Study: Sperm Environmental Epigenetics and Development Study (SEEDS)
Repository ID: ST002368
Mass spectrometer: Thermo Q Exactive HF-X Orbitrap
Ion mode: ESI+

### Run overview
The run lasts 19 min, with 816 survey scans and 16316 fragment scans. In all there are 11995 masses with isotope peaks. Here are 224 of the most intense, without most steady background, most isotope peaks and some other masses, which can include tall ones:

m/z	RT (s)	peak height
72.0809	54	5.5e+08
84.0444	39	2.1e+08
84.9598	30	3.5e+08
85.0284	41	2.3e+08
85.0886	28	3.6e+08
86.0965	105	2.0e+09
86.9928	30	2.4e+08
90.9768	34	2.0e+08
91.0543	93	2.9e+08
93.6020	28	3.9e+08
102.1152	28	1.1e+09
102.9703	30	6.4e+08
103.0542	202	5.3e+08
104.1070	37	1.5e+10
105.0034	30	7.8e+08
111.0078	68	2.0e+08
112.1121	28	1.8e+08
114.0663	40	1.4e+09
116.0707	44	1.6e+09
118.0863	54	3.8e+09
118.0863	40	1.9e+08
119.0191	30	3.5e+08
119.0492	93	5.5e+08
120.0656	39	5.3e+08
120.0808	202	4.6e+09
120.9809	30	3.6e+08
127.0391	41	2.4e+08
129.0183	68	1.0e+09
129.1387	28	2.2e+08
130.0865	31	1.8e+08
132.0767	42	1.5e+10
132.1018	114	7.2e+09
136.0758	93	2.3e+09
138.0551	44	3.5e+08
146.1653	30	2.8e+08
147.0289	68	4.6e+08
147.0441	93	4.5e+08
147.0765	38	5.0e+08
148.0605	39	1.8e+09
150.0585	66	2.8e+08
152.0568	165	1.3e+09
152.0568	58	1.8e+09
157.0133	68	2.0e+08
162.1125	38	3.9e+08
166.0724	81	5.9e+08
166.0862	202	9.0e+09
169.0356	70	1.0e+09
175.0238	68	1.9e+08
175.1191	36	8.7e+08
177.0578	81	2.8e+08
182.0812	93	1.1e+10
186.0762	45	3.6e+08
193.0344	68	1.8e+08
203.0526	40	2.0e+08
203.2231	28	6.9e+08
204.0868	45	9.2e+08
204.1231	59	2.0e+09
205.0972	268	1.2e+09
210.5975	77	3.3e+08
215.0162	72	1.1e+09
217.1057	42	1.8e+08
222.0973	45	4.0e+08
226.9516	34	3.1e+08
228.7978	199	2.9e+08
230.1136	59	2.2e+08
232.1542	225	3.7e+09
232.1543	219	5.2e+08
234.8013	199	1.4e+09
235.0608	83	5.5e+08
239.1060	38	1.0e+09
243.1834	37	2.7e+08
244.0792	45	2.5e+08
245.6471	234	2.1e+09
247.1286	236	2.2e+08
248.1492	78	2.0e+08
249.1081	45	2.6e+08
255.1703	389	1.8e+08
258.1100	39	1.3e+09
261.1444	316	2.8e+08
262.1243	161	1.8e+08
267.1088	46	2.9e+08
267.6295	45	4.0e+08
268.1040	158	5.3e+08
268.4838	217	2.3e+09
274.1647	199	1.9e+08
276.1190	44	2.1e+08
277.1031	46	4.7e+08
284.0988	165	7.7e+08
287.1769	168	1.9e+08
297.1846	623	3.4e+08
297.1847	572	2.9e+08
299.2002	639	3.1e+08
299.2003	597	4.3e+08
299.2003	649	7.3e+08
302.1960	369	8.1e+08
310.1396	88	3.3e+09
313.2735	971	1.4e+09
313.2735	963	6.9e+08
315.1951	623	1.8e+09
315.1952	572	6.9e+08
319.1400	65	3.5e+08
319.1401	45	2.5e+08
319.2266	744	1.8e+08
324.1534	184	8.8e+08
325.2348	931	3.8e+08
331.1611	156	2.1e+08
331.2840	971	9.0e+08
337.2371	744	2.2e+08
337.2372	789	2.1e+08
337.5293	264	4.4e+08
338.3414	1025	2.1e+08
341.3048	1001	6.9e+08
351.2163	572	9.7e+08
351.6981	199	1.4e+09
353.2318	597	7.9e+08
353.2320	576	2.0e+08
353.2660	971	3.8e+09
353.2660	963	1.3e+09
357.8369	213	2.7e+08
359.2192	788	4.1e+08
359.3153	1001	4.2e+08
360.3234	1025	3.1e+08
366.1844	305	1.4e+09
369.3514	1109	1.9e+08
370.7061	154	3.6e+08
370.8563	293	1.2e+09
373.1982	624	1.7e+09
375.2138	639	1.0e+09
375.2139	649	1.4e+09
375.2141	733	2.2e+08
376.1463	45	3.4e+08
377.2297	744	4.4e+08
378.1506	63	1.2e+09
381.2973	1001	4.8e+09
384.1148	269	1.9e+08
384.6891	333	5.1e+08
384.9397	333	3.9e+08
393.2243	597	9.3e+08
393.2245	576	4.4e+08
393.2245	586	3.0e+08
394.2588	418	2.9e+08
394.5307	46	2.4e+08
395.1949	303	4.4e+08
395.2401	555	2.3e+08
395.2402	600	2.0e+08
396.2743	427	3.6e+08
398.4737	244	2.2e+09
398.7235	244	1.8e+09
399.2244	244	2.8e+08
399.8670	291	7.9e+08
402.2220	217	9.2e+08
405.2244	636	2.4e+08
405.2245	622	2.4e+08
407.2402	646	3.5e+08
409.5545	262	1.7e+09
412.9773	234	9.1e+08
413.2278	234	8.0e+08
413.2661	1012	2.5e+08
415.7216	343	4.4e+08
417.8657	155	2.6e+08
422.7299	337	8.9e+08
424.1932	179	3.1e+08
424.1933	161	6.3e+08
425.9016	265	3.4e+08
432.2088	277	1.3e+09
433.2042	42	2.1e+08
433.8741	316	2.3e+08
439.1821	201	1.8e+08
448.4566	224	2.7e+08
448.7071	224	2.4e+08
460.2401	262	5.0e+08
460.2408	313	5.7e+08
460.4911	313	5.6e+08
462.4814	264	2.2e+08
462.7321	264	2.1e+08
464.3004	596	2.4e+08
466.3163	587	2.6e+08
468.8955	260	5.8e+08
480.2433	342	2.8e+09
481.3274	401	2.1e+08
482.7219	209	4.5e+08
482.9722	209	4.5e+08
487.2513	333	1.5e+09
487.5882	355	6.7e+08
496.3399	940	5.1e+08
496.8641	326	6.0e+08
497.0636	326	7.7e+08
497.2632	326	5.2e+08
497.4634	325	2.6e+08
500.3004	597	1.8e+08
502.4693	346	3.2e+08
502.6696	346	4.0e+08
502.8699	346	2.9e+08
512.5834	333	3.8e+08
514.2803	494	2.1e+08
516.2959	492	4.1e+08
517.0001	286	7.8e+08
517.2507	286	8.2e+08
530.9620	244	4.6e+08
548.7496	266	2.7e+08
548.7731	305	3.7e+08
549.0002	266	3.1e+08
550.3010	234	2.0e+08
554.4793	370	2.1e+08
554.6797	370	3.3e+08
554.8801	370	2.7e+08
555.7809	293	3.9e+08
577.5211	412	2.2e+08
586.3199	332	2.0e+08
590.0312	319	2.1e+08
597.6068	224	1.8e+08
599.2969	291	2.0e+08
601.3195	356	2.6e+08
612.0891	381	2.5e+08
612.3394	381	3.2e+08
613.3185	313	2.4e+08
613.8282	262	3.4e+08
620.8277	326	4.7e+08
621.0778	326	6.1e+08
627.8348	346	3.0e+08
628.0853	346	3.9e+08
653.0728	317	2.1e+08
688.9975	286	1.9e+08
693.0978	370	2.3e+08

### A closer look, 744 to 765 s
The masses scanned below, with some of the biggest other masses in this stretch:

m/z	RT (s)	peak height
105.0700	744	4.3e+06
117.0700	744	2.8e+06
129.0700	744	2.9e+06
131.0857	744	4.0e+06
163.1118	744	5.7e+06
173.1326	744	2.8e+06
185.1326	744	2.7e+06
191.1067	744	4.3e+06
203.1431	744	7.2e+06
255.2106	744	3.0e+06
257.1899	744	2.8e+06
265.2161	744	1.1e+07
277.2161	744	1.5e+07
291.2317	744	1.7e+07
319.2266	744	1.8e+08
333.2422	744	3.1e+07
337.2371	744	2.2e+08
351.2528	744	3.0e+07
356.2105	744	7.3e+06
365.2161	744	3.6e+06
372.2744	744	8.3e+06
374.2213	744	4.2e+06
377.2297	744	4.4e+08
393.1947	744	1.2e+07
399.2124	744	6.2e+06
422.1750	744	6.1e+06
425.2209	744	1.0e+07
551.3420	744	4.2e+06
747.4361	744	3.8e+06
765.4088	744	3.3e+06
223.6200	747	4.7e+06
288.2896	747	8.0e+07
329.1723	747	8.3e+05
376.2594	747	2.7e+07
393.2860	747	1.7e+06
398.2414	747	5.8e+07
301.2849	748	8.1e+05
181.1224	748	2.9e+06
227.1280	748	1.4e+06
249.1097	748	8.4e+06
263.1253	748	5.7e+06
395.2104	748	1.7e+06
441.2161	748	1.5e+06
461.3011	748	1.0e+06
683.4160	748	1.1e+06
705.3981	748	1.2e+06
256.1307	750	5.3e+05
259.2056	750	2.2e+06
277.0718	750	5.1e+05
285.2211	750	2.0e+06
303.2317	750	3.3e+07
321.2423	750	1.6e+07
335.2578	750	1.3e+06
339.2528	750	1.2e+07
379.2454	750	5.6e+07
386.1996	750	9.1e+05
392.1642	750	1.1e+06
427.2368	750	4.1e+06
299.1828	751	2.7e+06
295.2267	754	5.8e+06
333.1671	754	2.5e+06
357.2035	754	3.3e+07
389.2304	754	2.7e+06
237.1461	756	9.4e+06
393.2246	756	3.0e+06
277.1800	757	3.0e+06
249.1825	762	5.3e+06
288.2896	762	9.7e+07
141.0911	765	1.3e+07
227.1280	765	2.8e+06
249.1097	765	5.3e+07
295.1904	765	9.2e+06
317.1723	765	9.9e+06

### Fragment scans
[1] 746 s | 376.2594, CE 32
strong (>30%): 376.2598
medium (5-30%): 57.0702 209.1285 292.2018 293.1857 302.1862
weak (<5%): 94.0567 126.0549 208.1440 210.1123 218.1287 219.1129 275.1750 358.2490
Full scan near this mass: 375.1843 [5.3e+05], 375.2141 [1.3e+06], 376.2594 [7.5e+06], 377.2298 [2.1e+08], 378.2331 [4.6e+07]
The ion is C21H34N3O3+. (p = 0.97) Class: Benzene and substituted derivatives.

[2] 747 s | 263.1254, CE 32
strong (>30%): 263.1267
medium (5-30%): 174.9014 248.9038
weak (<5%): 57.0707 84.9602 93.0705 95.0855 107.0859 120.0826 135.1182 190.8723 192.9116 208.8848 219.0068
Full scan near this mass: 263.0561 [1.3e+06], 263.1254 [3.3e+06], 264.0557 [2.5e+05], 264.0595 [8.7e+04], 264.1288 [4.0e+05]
Reads as inorganic or metal-containing ion. (p = 0.80)

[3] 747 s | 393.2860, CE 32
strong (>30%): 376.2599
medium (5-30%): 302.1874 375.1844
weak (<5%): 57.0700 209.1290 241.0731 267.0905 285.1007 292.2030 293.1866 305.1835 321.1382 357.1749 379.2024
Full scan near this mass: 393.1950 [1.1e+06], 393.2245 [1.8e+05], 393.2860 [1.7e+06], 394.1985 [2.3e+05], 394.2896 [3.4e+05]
Appears at about the same time as scan 1, and the two masses fit one molecule, C21H33N3O3, as [M+H]+ there and [M+NH4]+ here. Precursor loses NH3 to 376.2599. Tentatively CC(C)(C)C(=O)Nc1cc(NC(=O)C(C)(C)C)cc(NC(=O)C(C)(C)C)c1 (C21H33N3O3, [M+NH4]+). (p = 0.61). Class: Benzene and substituted derivatives. A better scan would help confirm this.
Candidates for C21H33N3O3 [M+NH4]+, with the chance of each:
- CC(C)(C)C(=O)Nc1cc(NC(=O)C(C)(C)C)cc(NC(=O)C(C)(C)C)c1, p=0.61
- N-[3,5-bis(2-methylbutanoylamino)phenyl]-2-methylbutanamide, CCC(C)C(=O)Nc1cc(NC(=O)C(C)CC)cc(NC(=O)C(C)CC)c1, p=0.04
- none of these, p=0.35

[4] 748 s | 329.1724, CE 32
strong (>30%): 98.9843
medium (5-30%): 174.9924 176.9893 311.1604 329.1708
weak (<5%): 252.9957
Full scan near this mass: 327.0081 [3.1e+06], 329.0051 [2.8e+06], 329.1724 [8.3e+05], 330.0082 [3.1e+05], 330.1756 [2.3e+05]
Tentative formulas, best first: C13H30O7P+ 0.54. Top candidate: [M+H]+ of C13H29O7P. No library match. The spectrum may be mixed.

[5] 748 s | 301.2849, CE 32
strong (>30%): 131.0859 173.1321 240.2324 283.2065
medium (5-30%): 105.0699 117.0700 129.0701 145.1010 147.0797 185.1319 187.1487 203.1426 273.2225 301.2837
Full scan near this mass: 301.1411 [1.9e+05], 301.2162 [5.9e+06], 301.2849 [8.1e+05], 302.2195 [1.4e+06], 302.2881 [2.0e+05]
Ion formula probably C17H37N2O2+. (p = 0.53) The spectrum may be mixed.
Candidates for C17H36N2O2 [M+H]+, with the chance of each:
- lauramidopropyl dimethylamine oxide, CCCCCCCCCCCC(=O)NCCC[N+](C)(C)[O-], p=0.40
- none of these, p=0.60

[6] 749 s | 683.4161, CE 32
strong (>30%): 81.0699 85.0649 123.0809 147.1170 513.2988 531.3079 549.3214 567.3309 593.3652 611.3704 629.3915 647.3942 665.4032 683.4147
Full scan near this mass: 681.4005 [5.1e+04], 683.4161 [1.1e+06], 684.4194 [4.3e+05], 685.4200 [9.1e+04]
The ion is C40H59O9+. (p = 0.90)

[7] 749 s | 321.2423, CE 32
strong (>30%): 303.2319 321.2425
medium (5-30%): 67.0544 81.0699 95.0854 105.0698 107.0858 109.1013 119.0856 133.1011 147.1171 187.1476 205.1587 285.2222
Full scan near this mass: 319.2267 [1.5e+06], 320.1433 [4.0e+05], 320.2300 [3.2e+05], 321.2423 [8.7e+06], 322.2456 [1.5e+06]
The ion is C20H33O3+. (p = 1.00)

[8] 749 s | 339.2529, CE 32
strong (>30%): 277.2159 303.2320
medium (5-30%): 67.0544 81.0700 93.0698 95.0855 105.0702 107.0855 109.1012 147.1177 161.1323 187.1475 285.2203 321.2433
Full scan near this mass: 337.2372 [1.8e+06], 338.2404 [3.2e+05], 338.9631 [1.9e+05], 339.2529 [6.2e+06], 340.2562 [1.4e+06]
The ion is C20H35O4+. (p = 1.00)

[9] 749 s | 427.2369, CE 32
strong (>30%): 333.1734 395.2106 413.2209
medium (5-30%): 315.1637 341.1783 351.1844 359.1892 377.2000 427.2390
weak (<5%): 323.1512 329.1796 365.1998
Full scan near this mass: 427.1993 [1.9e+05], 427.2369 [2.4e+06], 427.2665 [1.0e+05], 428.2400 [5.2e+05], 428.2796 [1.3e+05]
Precursor loses CH4O to 395.2106. Tentative formulas, best first: C20H35N4O4S+ 0.40. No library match.

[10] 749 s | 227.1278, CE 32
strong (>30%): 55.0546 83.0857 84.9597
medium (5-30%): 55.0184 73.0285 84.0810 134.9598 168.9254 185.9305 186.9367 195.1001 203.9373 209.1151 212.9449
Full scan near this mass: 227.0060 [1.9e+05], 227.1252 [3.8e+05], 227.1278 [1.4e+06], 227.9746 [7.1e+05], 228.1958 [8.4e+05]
C12H19O4+; most likely C12H18O4 as [M+H]+. No structure assigned. (p = 0.98).
Candidates for C12H18O4 [M+H]+, with the chance of each:
- 1,6-Bis(acryloyloxy)hexane, C=CC(=O)OCCCCCCOC(=O)C=C, p=0.29
- (3-methyl-5-prop-2-enoyloxypentyl) prop-2-enoate, C=CC(=O)OCCC(C)CCOC(=O)C=C, p=0.06
- none of these, p=0.65

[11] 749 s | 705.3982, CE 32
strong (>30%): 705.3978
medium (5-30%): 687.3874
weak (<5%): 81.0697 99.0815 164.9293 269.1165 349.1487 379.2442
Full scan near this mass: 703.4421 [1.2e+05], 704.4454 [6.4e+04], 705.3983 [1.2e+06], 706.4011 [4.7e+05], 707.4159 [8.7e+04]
Precursor loses H2O to 687.3874. Ion formula probably C40H58NaO9+. This ion alone may not settle the call. (p = 0.89)

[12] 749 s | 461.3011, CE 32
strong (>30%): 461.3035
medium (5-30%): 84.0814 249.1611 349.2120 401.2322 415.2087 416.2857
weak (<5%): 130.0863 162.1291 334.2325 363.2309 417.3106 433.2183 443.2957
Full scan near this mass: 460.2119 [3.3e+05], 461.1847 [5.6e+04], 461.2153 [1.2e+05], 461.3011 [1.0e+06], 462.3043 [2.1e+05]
Precursor loses CO2 to 417.3106. Small ions: 130.0863 C6H12NO2+, 84.0814 C5H10N+. No confident formula. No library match.

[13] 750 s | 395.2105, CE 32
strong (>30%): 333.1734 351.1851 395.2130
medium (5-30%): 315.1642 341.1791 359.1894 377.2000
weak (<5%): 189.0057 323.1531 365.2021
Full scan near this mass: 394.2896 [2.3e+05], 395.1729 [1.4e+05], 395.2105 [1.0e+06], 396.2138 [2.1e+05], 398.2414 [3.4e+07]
Precursor loses H2O to 377.2000, 2 H2O to 359.1894. No confident formula. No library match.

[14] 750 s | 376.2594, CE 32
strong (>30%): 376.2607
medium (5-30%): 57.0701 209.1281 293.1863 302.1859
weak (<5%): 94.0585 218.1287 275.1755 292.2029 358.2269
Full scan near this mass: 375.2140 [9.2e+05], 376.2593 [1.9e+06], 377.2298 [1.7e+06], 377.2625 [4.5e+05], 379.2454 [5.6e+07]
Appears at about the same time as scan 3, and together they fit one molecule, C21H33N3O3, as [M+NH4]+ there and [M+H]+ here. That would make the ion C21H34N3O3+.

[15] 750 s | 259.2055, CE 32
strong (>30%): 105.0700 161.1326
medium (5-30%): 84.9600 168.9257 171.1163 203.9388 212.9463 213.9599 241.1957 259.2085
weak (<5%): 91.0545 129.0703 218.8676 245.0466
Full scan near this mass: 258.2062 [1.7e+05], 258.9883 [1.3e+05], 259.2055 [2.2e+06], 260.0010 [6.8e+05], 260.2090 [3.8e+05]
The ion is C18H27O+. (p = 0.99)

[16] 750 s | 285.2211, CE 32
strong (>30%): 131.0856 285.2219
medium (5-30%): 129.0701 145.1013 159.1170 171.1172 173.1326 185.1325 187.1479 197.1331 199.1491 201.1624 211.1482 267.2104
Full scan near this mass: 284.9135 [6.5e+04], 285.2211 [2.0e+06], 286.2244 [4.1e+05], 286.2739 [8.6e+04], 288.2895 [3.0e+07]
Elutes with scan 7, and together they fit one molecule, C20H32O3, as [M+H]+ there and [M+H-2H2O]+ here. The ion is then C20H29O+.

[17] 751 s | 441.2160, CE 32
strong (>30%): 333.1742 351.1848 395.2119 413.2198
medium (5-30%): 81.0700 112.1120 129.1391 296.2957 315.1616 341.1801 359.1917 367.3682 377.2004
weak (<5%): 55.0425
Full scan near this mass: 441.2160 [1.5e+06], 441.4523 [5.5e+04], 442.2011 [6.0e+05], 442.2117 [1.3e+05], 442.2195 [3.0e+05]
Precursor loses CH2O2 to 395.2119, CH2O2 + H2O to 377.2004. Small ions: 129.1391 C7H17N2+, 112.1120 C7H14N+, 81.0700 C6H9+. No confident formula. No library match.

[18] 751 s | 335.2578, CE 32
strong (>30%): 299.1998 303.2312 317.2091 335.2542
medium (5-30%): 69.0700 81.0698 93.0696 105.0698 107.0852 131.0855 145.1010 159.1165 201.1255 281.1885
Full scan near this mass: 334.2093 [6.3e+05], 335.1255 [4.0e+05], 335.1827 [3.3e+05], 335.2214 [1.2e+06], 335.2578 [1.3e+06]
Precursor loses CH4O to 303.2312. The ion is C21H35O3+. A better scan would help confirm this. The spectrum may be mixed.

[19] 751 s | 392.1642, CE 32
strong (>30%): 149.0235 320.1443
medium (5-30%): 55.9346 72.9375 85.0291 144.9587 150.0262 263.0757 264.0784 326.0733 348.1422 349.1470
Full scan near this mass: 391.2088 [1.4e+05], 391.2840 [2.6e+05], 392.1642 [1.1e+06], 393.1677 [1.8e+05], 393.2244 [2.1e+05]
Small ions: 85.0291 C4H5O2+. Tentative formulas, best first: C19H26N3O4S+ 0.46. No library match.

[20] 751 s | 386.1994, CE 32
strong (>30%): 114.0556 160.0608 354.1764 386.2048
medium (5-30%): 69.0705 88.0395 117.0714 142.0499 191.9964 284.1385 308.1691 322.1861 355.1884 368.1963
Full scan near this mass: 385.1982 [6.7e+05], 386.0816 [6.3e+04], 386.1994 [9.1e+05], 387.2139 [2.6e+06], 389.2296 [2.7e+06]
Small ions: 160.0608 C6H10NO4+, 142.0499 C6H8NO3+, 114.0556 C5H8NO2+, 88.0395 C3H6NO2+, 69.0705 C5H9+. No confident formula. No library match.

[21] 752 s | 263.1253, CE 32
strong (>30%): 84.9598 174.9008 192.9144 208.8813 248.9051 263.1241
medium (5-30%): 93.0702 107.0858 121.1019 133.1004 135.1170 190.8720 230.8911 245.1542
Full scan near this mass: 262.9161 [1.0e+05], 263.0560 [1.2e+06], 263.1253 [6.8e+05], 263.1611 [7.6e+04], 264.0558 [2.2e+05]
Reads as inorganic or metal-containing ion. A better scan would help confirm this. (p = 0.78) The spectrum may be mixed.

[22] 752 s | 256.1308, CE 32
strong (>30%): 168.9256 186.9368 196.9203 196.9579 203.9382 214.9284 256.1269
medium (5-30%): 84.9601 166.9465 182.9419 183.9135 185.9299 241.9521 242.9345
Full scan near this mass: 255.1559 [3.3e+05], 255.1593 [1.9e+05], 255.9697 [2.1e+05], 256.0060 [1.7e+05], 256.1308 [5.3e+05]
Reads as inorganic or metal-containing ion. (p = 0.80)

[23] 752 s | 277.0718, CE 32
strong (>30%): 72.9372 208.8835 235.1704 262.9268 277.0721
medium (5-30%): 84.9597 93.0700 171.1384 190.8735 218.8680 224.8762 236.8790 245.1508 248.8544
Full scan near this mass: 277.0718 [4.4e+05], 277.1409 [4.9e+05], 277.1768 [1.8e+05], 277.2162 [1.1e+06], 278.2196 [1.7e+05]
Reads as inorganic or metal-containing ion. (p = 0.80) The spectrum may be mixed.

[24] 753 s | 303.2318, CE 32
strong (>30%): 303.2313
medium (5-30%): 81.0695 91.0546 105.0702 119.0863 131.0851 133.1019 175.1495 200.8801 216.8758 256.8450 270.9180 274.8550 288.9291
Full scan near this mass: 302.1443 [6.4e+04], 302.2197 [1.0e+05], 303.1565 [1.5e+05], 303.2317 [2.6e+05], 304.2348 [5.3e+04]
Comes out with scan 7, and the two masses fit one molecule, C20H32O3, as [M+H]+ there and [M+H-H2O]+ here. So this ion is probably C20H31O2+.

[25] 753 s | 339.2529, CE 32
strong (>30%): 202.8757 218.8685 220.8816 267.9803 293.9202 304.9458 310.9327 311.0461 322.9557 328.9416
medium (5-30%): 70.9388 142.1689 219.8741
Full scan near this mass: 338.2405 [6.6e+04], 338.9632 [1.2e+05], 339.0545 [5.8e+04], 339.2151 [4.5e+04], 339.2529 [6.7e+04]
The ion is C20H35O4+. A better scan would help confirm this. Some main peaks are unassigned, so the spectrum may be mixed. The spectrum may be mixed.

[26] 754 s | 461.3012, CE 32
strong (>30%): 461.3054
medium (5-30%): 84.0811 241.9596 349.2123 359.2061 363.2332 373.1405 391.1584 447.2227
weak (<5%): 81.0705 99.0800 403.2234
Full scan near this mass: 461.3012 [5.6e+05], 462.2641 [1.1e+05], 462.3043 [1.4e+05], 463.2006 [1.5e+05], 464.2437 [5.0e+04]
Small ions: 84.0811 C5H10N+, 81.0705 C6H9+. No confident formula. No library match.

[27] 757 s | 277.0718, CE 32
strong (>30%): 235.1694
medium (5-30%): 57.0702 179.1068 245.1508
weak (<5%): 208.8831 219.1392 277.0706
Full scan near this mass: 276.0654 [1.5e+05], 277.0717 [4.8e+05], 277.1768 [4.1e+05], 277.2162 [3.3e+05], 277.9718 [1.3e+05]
Reads as inorganic or metal-containing ion. A better scan would help confirm this. (p = 0.78) The spectrum may be mixed.

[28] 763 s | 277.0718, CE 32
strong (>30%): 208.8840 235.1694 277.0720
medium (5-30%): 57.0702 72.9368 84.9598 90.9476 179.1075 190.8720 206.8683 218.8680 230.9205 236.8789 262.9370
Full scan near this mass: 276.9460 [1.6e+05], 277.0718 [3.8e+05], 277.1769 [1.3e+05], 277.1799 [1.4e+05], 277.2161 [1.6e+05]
Reads as inorganic or metal-containing ion. (p = 0.80) The spectrum may be mixed.

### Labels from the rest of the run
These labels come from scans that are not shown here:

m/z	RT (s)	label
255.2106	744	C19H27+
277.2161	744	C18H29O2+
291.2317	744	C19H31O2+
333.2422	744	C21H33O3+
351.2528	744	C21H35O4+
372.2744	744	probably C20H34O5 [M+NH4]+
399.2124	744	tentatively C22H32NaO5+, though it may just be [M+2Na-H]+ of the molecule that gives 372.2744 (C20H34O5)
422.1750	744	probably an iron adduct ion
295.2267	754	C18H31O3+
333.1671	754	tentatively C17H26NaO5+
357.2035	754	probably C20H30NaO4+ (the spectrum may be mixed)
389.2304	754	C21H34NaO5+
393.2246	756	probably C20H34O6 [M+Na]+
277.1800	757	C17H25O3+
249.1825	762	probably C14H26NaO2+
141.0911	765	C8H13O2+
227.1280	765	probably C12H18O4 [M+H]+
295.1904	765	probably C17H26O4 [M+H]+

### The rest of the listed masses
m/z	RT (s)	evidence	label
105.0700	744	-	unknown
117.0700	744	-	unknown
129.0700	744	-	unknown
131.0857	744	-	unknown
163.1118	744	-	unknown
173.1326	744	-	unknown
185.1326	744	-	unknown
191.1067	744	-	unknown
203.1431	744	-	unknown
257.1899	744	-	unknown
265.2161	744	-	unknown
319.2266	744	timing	probably [M+H-2H2O]+ of the molecule that gives 372.2744 (C20H34O5)
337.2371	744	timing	probably [M+H-H2O]+ of the molecule that gives 372.2744 (C20H34O5)
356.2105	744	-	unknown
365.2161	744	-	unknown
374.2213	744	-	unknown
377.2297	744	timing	probably [M+Na]+ of the molecule that gives 372.2744 (C20H34O5)
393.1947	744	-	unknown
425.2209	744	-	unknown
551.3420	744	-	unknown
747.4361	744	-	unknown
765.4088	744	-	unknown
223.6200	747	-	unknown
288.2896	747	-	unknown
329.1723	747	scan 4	unknown
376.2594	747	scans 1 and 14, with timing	probably [M+H]+ of the molecule that gives 393.2860 (C21H33N3O3), usually a lab contaminant
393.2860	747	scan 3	tentatively CC(C)(C)C(=O)Nc1cc(NC(=O)C(C)(C)C)cc(NC(=O)C(C)(C)C)c1, C21H33N3O3 [M+NH4]+, usually a lab contaminant
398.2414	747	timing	probably [M+Na]+ of the molecule that gives 393.2860 (C21H33N3O3), usually a lab contaminant
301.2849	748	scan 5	tentatively C17H37N2O2+ (the spectrum may be mixed)
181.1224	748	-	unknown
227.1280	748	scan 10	probably C12H18O4 [M+H]+
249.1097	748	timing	probably [M+Na]+ of the molecule that gives 227.1280 (C12H18O4)
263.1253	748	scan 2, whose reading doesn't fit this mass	unknown
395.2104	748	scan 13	unknown
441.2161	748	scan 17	unknown
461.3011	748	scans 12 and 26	unknown
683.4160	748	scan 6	C40H59O9+
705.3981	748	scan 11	tentatively C40H58NaO9+
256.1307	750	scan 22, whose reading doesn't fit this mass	unknown
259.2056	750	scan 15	C18H27O+
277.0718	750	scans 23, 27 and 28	probably an inorganic or metal-containing ion
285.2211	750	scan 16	C20H29O+
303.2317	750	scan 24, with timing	probably [M+H-2H2O]+ of the molecule that gives 339.2528 (C20H34O4)
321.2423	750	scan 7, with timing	probably [M+H-H2O]+ of the molecule that gives 339.2528 (C20H34O4)
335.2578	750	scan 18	probably C21H35O3+ (the spectrum may be mixed)
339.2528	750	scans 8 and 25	C20H35O4+, which with 321.2423 and 303.2317 fits [M+H]+ of C20H34O4
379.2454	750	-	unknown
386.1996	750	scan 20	unknown
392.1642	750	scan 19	unknown
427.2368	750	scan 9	unknown
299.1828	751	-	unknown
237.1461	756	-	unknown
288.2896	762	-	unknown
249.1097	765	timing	probably [M+Na]+ of the molecule that gives 227.1280 (C12H18O4)
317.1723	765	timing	probably [M+Na]+ of the molecule that gives 295.1904 (C17H26O4)

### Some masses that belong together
- At 744 s, 4 masses probably come from one molecule, C20H34O5: 372.2744 [M+NH4]+, 377.2297 [M+Na]+, 337.2371 [M+H-H2O]+ and 319.2266 [M+H-2H2O]+.
- At 747 s, 3 masses probably come from one molecule, tentatively CC(C)(C)C(=O)Nc1cc(NC(=O)C(C)(C)C)cc(NC(=O)C(C)(C)C)c1 (C21H33N3O3), usually a lab contaminant: 393.2860 [M+NH4]+, 376.2594 [M+H]+ and 398.2414 [M+Na]+.
- At 748 s, 2 masses probably come from one molecule, C12H18O4: 227.1280 [M+H]+ and 249.1097 [M+Na]+.
- At 750 s, 3 masses probably come from one molecule, C20H34O4: 339.2528 [M+H]+, 321.2423 [M+H-H2O]+ and 303.2317 [M+H-2H2O]+.
- At 765 s, 2 masses probably come from one molecule, C17H26O4: 295.1904 [M+H]+ and 317.1723 [M+Na]+.
- At 765 s, 2 masses probably come from one molecule, C12H18O4: 227.1280 [M+H]+ and 249.1097 [M+Na]+.